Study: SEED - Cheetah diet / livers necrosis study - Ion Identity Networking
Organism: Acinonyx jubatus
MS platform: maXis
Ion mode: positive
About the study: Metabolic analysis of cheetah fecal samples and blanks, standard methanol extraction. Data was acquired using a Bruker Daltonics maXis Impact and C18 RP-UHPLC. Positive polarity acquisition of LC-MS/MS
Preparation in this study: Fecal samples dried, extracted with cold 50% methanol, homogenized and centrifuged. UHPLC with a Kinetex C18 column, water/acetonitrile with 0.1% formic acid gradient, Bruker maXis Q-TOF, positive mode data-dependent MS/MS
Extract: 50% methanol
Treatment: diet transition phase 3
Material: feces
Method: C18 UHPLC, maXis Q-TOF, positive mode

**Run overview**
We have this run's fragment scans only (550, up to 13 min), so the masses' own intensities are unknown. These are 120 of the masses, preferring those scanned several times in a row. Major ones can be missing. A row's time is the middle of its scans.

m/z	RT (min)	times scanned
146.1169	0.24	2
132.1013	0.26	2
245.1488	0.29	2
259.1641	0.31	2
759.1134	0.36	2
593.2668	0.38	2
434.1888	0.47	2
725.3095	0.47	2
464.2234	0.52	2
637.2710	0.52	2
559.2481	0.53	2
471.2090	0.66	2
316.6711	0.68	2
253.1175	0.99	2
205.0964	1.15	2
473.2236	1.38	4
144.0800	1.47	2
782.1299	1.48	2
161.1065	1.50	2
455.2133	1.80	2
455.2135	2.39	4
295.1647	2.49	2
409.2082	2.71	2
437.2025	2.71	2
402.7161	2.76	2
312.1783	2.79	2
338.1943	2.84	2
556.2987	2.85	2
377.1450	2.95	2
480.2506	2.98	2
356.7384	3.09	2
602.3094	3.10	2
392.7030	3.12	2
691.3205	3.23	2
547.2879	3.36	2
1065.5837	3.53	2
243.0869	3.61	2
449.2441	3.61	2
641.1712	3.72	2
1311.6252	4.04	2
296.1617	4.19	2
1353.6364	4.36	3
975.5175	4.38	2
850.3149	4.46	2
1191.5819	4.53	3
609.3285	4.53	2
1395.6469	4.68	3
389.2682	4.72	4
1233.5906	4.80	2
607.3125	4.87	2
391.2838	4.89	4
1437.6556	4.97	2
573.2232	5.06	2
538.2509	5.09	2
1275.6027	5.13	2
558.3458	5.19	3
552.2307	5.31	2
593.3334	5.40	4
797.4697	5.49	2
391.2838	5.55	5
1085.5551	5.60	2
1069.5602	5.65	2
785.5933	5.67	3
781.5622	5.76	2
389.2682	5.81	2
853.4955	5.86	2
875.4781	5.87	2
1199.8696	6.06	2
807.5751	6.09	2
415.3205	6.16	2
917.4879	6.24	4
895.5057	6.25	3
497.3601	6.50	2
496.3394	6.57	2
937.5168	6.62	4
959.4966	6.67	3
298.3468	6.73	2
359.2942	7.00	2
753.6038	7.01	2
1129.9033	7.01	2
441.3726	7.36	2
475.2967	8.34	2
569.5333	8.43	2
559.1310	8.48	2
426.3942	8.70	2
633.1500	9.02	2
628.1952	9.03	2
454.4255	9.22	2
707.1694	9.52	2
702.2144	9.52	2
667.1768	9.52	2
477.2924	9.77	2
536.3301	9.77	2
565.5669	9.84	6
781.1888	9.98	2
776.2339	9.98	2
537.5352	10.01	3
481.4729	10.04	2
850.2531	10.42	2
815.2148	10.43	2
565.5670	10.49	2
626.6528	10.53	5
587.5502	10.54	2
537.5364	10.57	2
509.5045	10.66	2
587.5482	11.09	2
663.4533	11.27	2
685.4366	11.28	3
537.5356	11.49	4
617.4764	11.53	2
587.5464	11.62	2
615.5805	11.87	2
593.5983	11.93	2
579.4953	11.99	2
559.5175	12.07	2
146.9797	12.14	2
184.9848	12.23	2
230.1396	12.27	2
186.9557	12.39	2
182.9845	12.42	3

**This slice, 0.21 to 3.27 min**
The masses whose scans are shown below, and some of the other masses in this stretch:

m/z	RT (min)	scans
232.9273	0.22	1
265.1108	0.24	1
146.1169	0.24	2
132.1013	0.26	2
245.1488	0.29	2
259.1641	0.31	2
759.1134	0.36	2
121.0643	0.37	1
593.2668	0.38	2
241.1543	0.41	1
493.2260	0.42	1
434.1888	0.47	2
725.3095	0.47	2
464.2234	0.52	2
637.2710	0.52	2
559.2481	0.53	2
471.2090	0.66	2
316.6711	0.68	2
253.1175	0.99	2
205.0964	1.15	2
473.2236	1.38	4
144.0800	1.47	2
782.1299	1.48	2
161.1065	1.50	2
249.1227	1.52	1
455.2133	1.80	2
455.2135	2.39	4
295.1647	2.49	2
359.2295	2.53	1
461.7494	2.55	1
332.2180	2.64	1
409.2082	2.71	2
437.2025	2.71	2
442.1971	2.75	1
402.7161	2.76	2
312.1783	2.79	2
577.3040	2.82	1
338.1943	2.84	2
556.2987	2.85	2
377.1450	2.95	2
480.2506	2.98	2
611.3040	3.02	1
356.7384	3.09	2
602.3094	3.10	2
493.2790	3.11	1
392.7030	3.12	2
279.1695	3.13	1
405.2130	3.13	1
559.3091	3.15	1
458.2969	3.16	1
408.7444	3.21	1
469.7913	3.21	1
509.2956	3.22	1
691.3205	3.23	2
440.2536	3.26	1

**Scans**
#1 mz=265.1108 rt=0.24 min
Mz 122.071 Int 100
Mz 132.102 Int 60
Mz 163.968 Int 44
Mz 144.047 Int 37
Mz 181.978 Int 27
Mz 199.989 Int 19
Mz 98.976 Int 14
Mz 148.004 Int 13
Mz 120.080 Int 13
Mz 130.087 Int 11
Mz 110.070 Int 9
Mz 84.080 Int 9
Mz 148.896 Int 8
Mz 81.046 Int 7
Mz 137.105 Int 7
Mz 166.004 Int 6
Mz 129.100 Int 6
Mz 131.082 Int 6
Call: Composition C12H17N4OS+; not identified further. Much of the strong signal is not assigned to this ion.

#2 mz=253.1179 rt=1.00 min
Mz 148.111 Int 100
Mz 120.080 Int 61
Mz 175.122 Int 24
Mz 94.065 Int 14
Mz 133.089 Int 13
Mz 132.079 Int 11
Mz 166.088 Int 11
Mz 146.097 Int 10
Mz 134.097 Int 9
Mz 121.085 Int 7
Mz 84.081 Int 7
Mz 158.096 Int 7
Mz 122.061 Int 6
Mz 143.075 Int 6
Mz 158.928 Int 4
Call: Tentative composition C12H17N2O4+.
Peak formulas, by exact mass: 84.081 C5H10N+; 94.065 C6H8N+; 120.080 C8H10N+; 132.079 C9H10N+; 133.089 C9H11N+•; 134.097 C9H12N+; 148.111 C10H14N+; 158.096 C11H12N+ (CH5NO4 lost); 175.122 C11H15N2+ (CH2O4 lost)

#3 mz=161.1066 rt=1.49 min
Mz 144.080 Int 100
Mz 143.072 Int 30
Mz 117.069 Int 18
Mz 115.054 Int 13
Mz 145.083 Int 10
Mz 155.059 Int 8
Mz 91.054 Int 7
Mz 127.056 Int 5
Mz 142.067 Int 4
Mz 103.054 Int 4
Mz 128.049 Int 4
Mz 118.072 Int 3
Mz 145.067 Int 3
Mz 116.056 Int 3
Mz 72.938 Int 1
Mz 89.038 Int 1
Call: [M+H]+ of C10H12N2, probably Tryptamine, NCCc1c[nH]c2ccccc12. Class: Indoles and derivatives.
Peak formulas, by exact mass: 91.054 C7H7+ (C3H6N2 lost); 103.054 C8H7+ (C2H6N2 lost); 115.054 C9H7+ (CH6N2 lost); 117.069 C9H9+ (CH4N2 lost); 143.072 C10H9N+•; 144.080 C10H10N+ (NH3 lost)
Chance of each structure for C10H12N2 [M+H]+: Tryptamine, NCCc1c[nH]c2ccccc12, p=0.83; something else, p=0.17

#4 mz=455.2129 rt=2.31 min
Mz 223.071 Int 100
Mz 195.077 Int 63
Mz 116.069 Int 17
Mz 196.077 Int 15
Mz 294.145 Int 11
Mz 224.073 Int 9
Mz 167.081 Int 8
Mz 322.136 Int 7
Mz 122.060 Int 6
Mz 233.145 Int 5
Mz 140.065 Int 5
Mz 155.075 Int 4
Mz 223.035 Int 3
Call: Tentative composition C18H32N4NaO8+. Another ion of the same compound would help confirm this.
Peak formulas, by exact mass: 122.060 C7H8NO+

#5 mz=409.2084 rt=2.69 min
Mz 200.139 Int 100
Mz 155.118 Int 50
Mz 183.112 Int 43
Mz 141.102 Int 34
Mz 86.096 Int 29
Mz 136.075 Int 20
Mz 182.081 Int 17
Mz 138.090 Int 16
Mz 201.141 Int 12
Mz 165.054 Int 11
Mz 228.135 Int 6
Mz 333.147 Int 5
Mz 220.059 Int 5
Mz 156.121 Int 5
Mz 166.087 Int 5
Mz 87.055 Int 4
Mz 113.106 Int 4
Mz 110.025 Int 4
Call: Tentatively Asn-Leu-Tyr, CC(C)CC(NC(=O)C(N)CC(N)=O)C(=O)NC(Cc1ccc(O)cc1)C(=O)O or a related isomer (C19H28N4O6, [M+H]+). Class: Polypeptides.
Peak formulas, by exact mass: 86.096 C5H12N+; 136.075 C8H10NO+; 138.090 C8H12NO+; 141.102 C7H13N2O+; 155.118 C8H15N2O+; 165.054 C9H9O3+; 182.081 C9H12NO3+; 183.112 C9H15N2O2+; 200.139 C9H18N3O2+; 220.059 C11H10NO4+
Chance of each structure for C19H28N4O6 [M+H]+: Asn-Leu-Tyr, CC(C)CC(NC(=O)C(N)CC(N)=O)C(=O)NC(Cc1ccc(O)cc1)C(=O)O, p=0.42; Asn-Ile-Tyr, CCC(C)C(NC(=O)C(N)CC(N)=O)C(=O)NC(Cc1ccc(O)cc1)C(=O)O, p=0.10; something else, p=0.48

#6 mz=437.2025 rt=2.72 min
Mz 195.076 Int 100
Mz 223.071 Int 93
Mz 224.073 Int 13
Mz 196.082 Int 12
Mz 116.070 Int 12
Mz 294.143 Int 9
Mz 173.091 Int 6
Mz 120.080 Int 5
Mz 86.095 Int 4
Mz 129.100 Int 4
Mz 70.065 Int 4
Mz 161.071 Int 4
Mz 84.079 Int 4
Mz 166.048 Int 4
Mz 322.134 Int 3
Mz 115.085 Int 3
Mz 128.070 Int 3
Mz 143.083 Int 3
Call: Tentative composition C20H29N4O7+.
Peak formulas, by exact mass: 70.065 C4H8N+; 86.095 C5H12N+; 116.070 C5H10NO2+; 120.080 C8H10N+; 161.071 C9H9N2O+; 166.048 C8H8NO3+; 173.091 C7H13N2O3+; 195.076 C9H11N2O3+; 223.071 C10H11N2O4+; 294.143 C14H20N3O4+

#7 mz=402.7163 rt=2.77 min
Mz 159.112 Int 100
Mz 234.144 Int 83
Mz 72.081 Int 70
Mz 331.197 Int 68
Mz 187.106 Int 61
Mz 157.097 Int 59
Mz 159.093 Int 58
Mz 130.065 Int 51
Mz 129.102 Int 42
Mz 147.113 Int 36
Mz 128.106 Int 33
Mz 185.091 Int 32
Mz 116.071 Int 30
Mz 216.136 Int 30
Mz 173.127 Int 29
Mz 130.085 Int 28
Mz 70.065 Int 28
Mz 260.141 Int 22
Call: Fragments with one fitting formula: 130.065 C9H8N+, 116.071 C5H10NO2+, 72.081 C4H10N+, 70.065 C4H8N+. Possible markers: 130.065 (indole methylene), 70.065 (proline immonium).

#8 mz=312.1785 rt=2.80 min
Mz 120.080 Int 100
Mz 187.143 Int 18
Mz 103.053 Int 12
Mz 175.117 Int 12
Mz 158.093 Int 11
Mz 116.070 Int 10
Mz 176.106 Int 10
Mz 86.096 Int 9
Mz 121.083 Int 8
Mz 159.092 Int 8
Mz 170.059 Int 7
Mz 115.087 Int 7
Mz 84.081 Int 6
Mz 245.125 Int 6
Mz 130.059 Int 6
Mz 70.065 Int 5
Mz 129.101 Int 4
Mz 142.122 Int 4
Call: Fragments with one fitting formula: 120.080 C8H10N+, 116.070 C5H10NO2+, 115.087 C5H11N2O+, 86.096 C5H12N+, 84.081 C5H10N+. Possible markers: 120.080 (phenylalanine immonium).

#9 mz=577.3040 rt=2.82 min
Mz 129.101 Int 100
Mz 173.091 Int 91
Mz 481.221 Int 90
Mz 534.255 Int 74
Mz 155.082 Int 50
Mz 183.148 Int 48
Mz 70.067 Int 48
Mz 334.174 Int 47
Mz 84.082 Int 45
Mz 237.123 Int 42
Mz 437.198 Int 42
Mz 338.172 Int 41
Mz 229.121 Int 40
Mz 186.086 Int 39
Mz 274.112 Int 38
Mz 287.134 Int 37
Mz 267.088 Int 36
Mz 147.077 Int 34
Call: Fragments with one fitting formula: 84.082 C5H10N+. Possible markers: 84.082 (lysine or pipecolate immonium).

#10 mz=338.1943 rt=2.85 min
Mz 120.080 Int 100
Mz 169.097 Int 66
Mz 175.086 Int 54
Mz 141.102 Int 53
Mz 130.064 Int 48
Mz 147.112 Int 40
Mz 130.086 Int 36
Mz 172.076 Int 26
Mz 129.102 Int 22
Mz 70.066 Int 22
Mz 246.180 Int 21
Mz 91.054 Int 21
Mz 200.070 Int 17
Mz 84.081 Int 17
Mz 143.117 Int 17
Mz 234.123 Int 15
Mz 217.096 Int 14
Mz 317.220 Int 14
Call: Fragments with one fitting formula: 130.064 C9H8N+, 120.080 C8H10N+, 91.054 C7H7+, 84.081 C5H10N+, 70.066 C4H8N+. Possible markers: 130.064 (indole methylene), 120.080 (phenylalanine immonium), 91.054 (benzyl or tropylium).

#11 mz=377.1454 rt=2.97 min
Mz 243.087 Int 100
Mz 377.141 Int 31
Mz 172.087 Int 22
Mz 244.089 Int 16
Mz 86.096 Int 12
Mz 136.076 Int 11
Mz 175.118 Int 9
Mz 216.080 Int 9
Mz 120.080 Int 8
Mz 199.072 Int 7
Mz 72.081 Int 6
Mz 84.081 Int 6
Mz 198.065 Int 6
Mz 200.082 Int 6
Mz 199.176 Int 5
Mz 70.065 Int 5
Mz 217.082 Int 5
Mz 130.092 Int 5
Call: [M+H]+ of C17H20N4O6, probably Riboflavin, Cc1cc2nc3c(=O)[nH]c(=O)nc-3n(CC(O)C(O)C(O)CO)c2cc1C. Class: Pteridines and derivatives.
Peak formulas, by exact mass: 70.065 C4H8N+; 72.081 C4H10N+; 84.081 C5H10N+; 86.096 C5H12N+; 120.080 C8H10N+; 136.076 C8H10NO+; 172.087 C10H10N3+; 175.118 C6H15N4O2+; 198.065 C11H8N3O+; 199.072 C8H11N2O4+; 200.082 C11H10N3O+; 216.080 C16H10N+; 217.082 C8H13N2O5+; 377.141 precursor
Chance of each structure for C17H20N4O6 [M+H]+: Riboflavin, Cc1cc2nc3c(=O)[nH]c(=O)nc-3n(CC(O)C(O)C(O)CO)c2cc1C, p=0.89; something else, p=0.11

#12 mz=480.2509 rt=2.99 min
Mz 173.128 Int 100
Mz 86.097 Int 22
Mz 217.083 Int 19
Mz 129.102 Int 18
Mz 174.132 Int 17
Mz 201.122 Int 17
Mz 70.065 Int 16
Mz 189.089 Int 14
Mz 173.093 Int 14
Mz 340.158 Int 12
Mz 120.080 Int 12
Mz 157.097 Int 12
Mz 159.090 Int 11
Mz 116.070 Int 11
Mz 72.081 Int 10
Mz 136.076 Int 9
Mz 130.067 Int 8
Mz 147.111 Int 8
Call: Fragments with one fitting formula: 136.076 C8H10NO+, 116.070 C5H10NO2+, 86.097 C5H12N+, 72.081 C4H10N+, 70.065 C4H8N+. Possible markers: 86.097 (leucine or isoleucine immonium), 70.065 (proline immonium).

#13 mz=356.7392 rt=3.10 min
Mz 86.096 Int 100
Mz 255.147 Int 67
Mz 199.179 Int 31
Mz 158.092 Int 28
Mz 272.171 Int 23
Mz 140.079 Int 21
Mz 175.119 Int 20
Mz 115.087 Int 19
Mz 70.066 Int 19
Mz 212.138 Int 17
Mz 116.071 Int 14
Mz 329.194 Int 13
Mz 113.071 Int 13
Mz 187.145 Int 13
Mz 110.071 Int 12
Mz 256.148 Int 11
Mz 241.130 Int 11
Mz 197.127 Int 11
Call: Fragments with one fitting formula: 116.071 C5H10NO2+, 115.087 C5H11N2O+, 113.071 C5H9N2O+, 86.096 C5H12N+, 70.066 C4H8N+. Possible markers: 86.096 (leucine or isoleucine immonium), 70.066 (proline immonium).

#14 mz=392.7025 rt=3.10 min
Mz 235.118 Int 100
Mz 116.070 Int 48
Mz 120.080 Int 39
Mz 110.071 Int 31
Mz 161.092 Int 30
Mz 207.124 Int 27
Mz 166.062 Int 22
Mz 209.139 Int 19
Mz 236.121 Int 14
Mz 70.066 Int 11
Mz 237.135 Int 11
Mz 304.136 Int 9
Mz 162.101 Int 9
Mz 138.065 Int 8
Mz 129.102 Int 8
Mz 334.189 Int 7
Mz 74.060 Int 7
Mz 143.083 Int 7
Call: Fragments with one fitting formula: 120.080 C8H10N+, 116.070 C5H10NO2+, 74.060 C3H8NO+, 70.066 C4H8N+. Possible markers: 120.080 (phenylalanine immonium).

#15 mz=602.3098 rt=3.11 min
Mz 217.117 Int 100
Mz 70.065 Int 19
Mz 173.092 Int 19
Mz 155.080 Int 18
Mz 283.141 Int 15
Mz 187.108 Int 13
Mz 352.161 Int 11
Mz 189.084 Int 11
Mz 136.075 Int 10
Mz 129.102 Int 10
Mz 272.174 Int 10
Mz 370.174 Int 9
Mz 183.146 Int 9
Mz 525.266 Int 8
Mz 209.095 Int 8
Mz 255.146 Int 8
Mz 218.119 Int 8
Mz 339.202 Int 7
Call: Fragments with one fitting formula: 70.065 C4H8N+. Possible markers: 70.065 (proline immonium).

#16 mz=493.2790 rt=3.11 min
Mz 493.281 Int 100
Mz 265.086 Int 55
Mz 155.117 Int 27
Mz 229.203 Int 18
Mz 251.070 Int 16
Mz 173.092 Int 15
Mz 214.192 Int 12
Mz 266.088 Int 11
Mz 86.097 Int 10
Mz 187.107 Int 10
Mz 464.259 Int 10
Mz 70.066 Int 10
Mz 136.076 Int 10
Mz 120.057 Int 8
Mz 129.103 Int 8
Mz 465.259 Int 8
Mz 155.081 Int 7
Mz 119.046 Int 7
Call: Tentatively O=C1C2c3cc(ccc3OC2c2ccc(O)cc2)C2CC(O)=NCCCN1CCCCNCCCN2 or a related isomer (C28H36N4O4, [M+H]+). A better scan would help confirm this.
Peak formulas, by exact mass: 86.097 C5H12N+; 119.046 C6H5N3+•; 120.057 C8H8O+•; 129.103 C6H13N2O+; 136.076 C8H10NO+; 155.081 C7H11N2O2+; 155.117 C8H15N2O+; 173.092 C7H13N2O3+; 187.107 C8H15N2O3+; 214.192 C11H24N3O+; 251.070 C16H11O3+; 265.086 C17H13O3+; 465.259 C27H35N3O4+•; 493.281 precursor
Chance of each structure for C28H36N4O4 [M+H]+: O=C1C2c3cc(ccc3OC2c2ccc(O)cc2)C2CC(O)=NCCCN1CCCCNCCCN2, p=0.28; O=C1CC2NCCCNCCCCN(CCCN1)C(=O)C=Cc1ccc(O)c(c1)Oc1ccc2cc1, p=0.10; O=C1CC2NCCCNCCCCN(CCCN1)C(=O)C1c3c(cccc32)OC1c1ccc(O)cc1, p=0.09; O=C1CC2NCCCCNCCCN(CCCN1)C(=O)C1c3cc2ccc3OC1c1ccc(O)cc1, p=0.05; something else, p=0.48

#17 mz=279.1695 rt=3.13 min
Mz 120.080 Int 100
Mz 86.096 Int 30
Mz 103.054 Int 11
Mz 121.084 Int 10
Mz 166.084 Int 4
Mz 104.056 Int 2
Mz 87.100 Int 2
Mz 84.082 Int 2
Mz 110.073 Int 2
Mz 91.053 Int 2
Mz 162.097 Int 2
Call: Tentatively H-Phe-Leu-OH, CC(C)CC(NC(=O)C(N)Cc1ccccc1)C(=O)O or a related isomer (C15H22N2O3, [M+H]+).
Peak formulas, by exact mass: 86.096 C5H12N+; 103.054 C8H7+; 120.080 C8H10N+

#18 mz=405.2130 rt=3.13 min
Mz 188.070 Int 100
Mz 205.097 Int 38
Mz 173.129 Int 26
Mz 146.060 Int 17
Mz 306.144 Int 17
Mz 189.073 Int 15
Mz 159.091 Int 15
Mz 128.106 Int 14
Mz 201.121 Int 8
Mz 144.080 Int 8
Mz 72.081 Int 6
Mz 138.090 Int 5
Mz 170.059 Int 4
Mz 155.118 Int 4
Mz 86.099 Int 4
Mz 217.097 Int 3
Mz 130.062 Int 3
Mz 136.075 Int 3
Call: [M+H]+ of C20H28N4O5; probably CC(C)C(N)C(=O)NC(C(=O)NC(Cc1c[nH]c2ccccc12)C(=O)O)C(C)O or a near isomer.
Peak formulas, by exact mass: 72.081 C4H10N+; 128.106 C7H14NO+; 138.090 C8H12NO+; 144.080 C10H10N+; 146.060 C9H8NO+; 159.091 C10H11N2+; 173.129 C8H17N2O2+; 188.070 C11H10NO2+; 201.121 C9H17N2O3+; 205.097 C11H13N2O2+; 306.144 C15H20N3O4+ (C5H9NO lost)

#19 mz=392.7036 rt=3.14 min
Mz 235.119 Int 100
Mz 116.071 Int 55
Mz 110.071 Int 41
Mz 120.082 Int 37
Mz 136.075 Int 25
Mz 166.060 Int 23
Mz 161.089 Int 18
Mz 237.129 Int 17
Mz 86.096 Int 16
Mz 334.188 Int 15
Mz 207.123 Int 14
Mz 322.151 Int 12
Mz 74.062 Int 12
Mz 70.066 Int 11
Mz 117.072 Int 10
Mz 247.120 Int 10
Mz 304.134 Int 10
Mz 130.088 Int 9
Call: Fragments with one fitting formula: 120.082 C8H10N+, 116.071 C5H10NO2+, 86.096 C5H12N+, 70.066 C4H8N+. Possible markers: 120.082 (phenylalanine immonium), 86.096 (leucine or isoleucine immonium).

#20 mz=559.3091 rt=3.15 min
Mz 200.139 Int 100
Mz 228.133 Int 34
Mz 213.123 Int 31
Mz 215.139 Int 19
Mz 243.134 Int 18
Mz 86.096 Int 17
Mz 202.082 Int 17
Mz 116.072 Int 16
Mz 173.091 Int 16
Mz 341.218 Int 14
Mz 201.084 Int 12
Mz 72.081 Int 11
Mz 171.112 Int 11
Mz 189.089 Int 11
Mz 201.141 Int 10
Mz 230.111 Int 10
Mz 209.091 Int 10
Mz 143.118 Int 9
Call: C24H43N6O9+; most likely C24H42N6O9 as [M+H]+. No structure assigned.
Peak formulas, by exact mass: 72.081 C4H10N+; 86.096 C5H12N+; 143.118 C7H15N2O+; 171.112 C8H15N2O2+; 173.091 C7H13N2O3+; 200.139 C9H18N3O2+; 201.084 C6H11N5O3+•; 202.082 C7H12N3O4+; 209.091 C10H13N2O3+; 213.123 C10H17N2O3+; 215.139 C10H19N2O3+; 228.133 C10H18N3O3+

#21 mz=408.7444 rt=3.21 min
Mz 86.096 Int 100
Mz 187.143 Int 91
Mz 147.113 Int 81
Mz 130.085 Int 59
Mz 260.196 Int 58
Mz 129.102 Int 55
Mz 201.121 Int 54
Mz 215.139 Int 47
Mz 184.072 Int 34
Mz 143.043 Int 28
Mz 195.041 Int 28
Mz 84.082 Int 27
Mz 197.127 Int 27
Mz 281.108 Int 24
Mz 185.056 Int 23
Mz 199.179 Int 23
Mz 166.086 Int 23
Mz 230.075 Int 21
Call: Fragments with one fitting formula: 143.043 C5H7N2O3+, 86.096 C5H12N+.

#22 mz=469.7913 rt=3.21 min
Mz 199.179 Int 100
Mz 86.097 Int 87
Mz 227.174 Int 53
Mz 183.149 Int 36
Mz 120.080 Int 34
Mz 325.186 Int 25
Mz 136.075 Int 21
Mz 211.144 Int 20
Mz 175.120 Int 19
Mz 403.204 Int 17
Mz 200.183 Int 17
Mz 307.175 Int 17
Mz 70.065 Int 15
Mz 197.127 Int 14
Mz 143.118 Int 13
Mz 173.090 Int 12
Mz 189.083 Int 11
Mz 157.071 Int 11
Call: Fragments with one fitting formula: 120.080 C8H10N+, 86.097 C5H12N+, 70.065 C4H8N+. Possible markers: 120.080 (phenylalanine immonium), 86.097 (leucine or isoleucine immonium), 70.065 (proline immonium).

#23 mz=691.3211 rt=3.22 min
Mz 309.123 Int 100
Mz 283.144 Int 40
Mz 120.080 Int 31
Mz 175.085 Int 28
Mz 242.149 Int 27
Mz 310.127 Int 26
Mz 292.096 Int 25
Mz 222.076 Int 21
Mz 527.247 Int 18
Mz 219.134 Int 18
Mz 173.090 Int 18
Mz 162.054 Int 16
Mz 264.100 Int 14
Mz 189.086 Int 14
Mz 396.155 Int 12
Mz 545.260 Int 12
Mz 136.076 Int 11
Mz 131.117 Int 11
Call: Tentative composition C33H47N4O12+. A better scan would help confirm this.
Peak formulas, by exact mass: 120.080 C8H10N+; 131.117 C6H15N2O+; 136.076 C8H10NO+; 162.054 C9H8NO2+; 175.085 C10H11N2O+; 189.086 C7H13N2O4+; 219.134 C9H19N2O4+; 222.076 C11H12NO4+; 242.149 C11H20N3O3+; 264.100 C17H14NO2+; 283.144 C17H19N2O2+; 309.123 C18H17N2O3+; 396.155 C21H22N3O5+; 545.260 C27H37N4O8+

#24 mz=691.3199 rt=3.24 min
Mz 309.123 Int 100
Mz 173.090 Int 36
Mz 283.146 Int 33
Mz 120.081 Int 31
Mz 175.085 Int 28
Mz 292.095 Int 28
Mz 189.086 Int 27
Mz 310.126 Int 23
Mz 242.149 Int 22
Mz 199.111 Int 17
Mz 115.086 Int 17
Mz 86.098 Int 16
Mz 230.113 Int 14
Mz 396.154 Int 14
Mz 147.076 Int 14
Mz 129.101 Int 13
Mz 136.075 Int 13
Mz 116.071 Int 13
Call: Tentative composition C33H47N4O12+. A better scan would help confirm this.
Peak formulas, by exact mass: 115.086 C5H11N2O+; 116.071 C5H10NO2+; 120.081 C8H10N+; 129.101 C6H13N2O+; 136.075 C8H10NO+; 147.076 C5H11N2O3+; 173.090 C7H13N2O3+; 175.085 C10H11N2O+; 189.086 C7H13N2O4+; 199.111 C14H15O+; 230.113 C9H16N3O4+; 242.149 C11H20N3O3+; 283.146 C22H19+; 292.095 C18H14NO3+; 309.123 C18H17N2O3+; 396.154 C21H22N3O5+

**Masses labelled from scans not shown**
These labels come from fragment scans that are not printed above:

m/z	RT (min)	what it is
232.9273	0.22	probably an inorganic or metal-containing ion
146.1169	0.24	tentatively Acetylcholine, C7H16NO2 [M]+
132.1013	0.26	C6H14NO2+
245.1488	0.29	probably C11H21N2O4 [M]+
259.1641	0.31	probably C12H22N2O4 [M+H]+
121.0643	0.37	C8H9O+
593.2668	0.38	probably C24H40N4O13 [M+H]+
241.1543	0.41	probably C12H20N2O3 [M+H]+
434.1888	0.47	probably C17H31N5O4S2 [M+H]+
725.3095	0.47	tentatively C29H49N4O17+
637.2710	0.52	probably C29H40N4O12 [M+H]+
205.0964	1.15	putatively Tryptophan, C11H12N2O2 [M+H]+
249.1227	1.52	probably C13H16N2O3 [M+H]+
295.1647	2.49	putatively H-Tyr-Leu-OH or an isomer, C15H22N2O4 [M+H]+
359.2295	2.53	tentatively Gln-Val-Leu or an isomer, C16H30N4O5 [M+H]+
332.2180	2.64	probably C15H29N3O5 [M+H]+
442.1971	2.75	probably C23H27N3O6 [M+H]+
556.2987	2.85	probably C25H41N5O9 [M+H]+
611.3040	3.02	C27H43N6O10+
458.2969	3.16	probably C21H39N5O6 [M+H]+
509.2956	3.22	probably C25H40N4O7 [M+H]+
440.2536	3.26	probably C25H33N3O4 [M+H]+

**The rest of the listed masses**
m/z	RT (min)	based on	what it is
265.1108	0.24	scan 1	probably C12H17N4OS+ (the spectrum may be mixed)
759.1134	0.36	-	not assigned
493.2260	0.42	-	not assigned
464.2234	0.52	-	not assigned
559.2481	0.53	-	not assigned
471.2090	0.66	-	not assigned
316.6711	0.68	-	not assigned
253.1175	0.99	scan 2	tentatively C12H17N2O4+
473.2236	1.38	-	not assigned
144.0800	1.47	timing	probably [M+H-NH3]+ of the molecule that gives 161.1065 (likely Tryptamine)
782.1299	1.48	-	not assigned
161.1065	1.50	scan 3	likely Tryptamine, C10H12N2 [M+H]+
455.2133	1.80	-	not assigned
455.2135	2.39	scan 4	tentatively C18H32N4NaO8+
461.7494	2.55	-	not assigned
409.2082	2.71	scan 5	tentatively Asn-Leu-Tyr or an isomer, C19H28N4O6 [M+H]+
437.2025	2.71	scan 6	tentatively C20H29N4O7+
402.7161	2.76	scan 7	not assigned
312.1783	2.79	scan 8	not assigned
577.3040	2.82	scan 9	not assigned
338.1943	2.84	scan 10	not assigned
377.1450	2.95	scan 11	likely Riboflavin, C17H20N4O6 [M+H]+
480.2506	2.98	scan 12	not assigned
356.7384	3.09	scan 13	not assigned
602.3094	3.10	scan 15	not assigned
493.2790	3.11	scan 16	tentatively O=C1C2c3cc(ccc3OC2c2ccc(O)cc2)C2CC(O)=NCCCN1CCCCNCCCN2 or an isomer, C28H36N4O4 [M+H]+
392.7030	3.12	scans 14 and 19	not assigned
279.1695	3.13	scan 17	tentatively H-Phe-Leu-OH or an isomer, C15H22N2O3 [M+H]+
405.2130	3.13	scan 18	likely CC(C)C(N)C(=O)NC(C(=O)NC(Cc1c[nH]c2ccccc12)C(=O)O)C(C)O or an isomer, C20H28N4O5 [M+H]+
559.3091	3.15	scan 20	probably C24H42N6O9 [M+H]+
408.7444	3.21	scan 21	not assigned
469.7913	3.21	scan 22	not assigned
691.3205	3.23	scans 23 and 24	tentatively C33H47N4O12+

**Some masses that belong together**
- At 1.50 min, 2 masses probably come from one molecule, likely Tryptamine (C10H12N2): 161.1065 [M+H]+ and 144.0800 [M+H-NH3]+.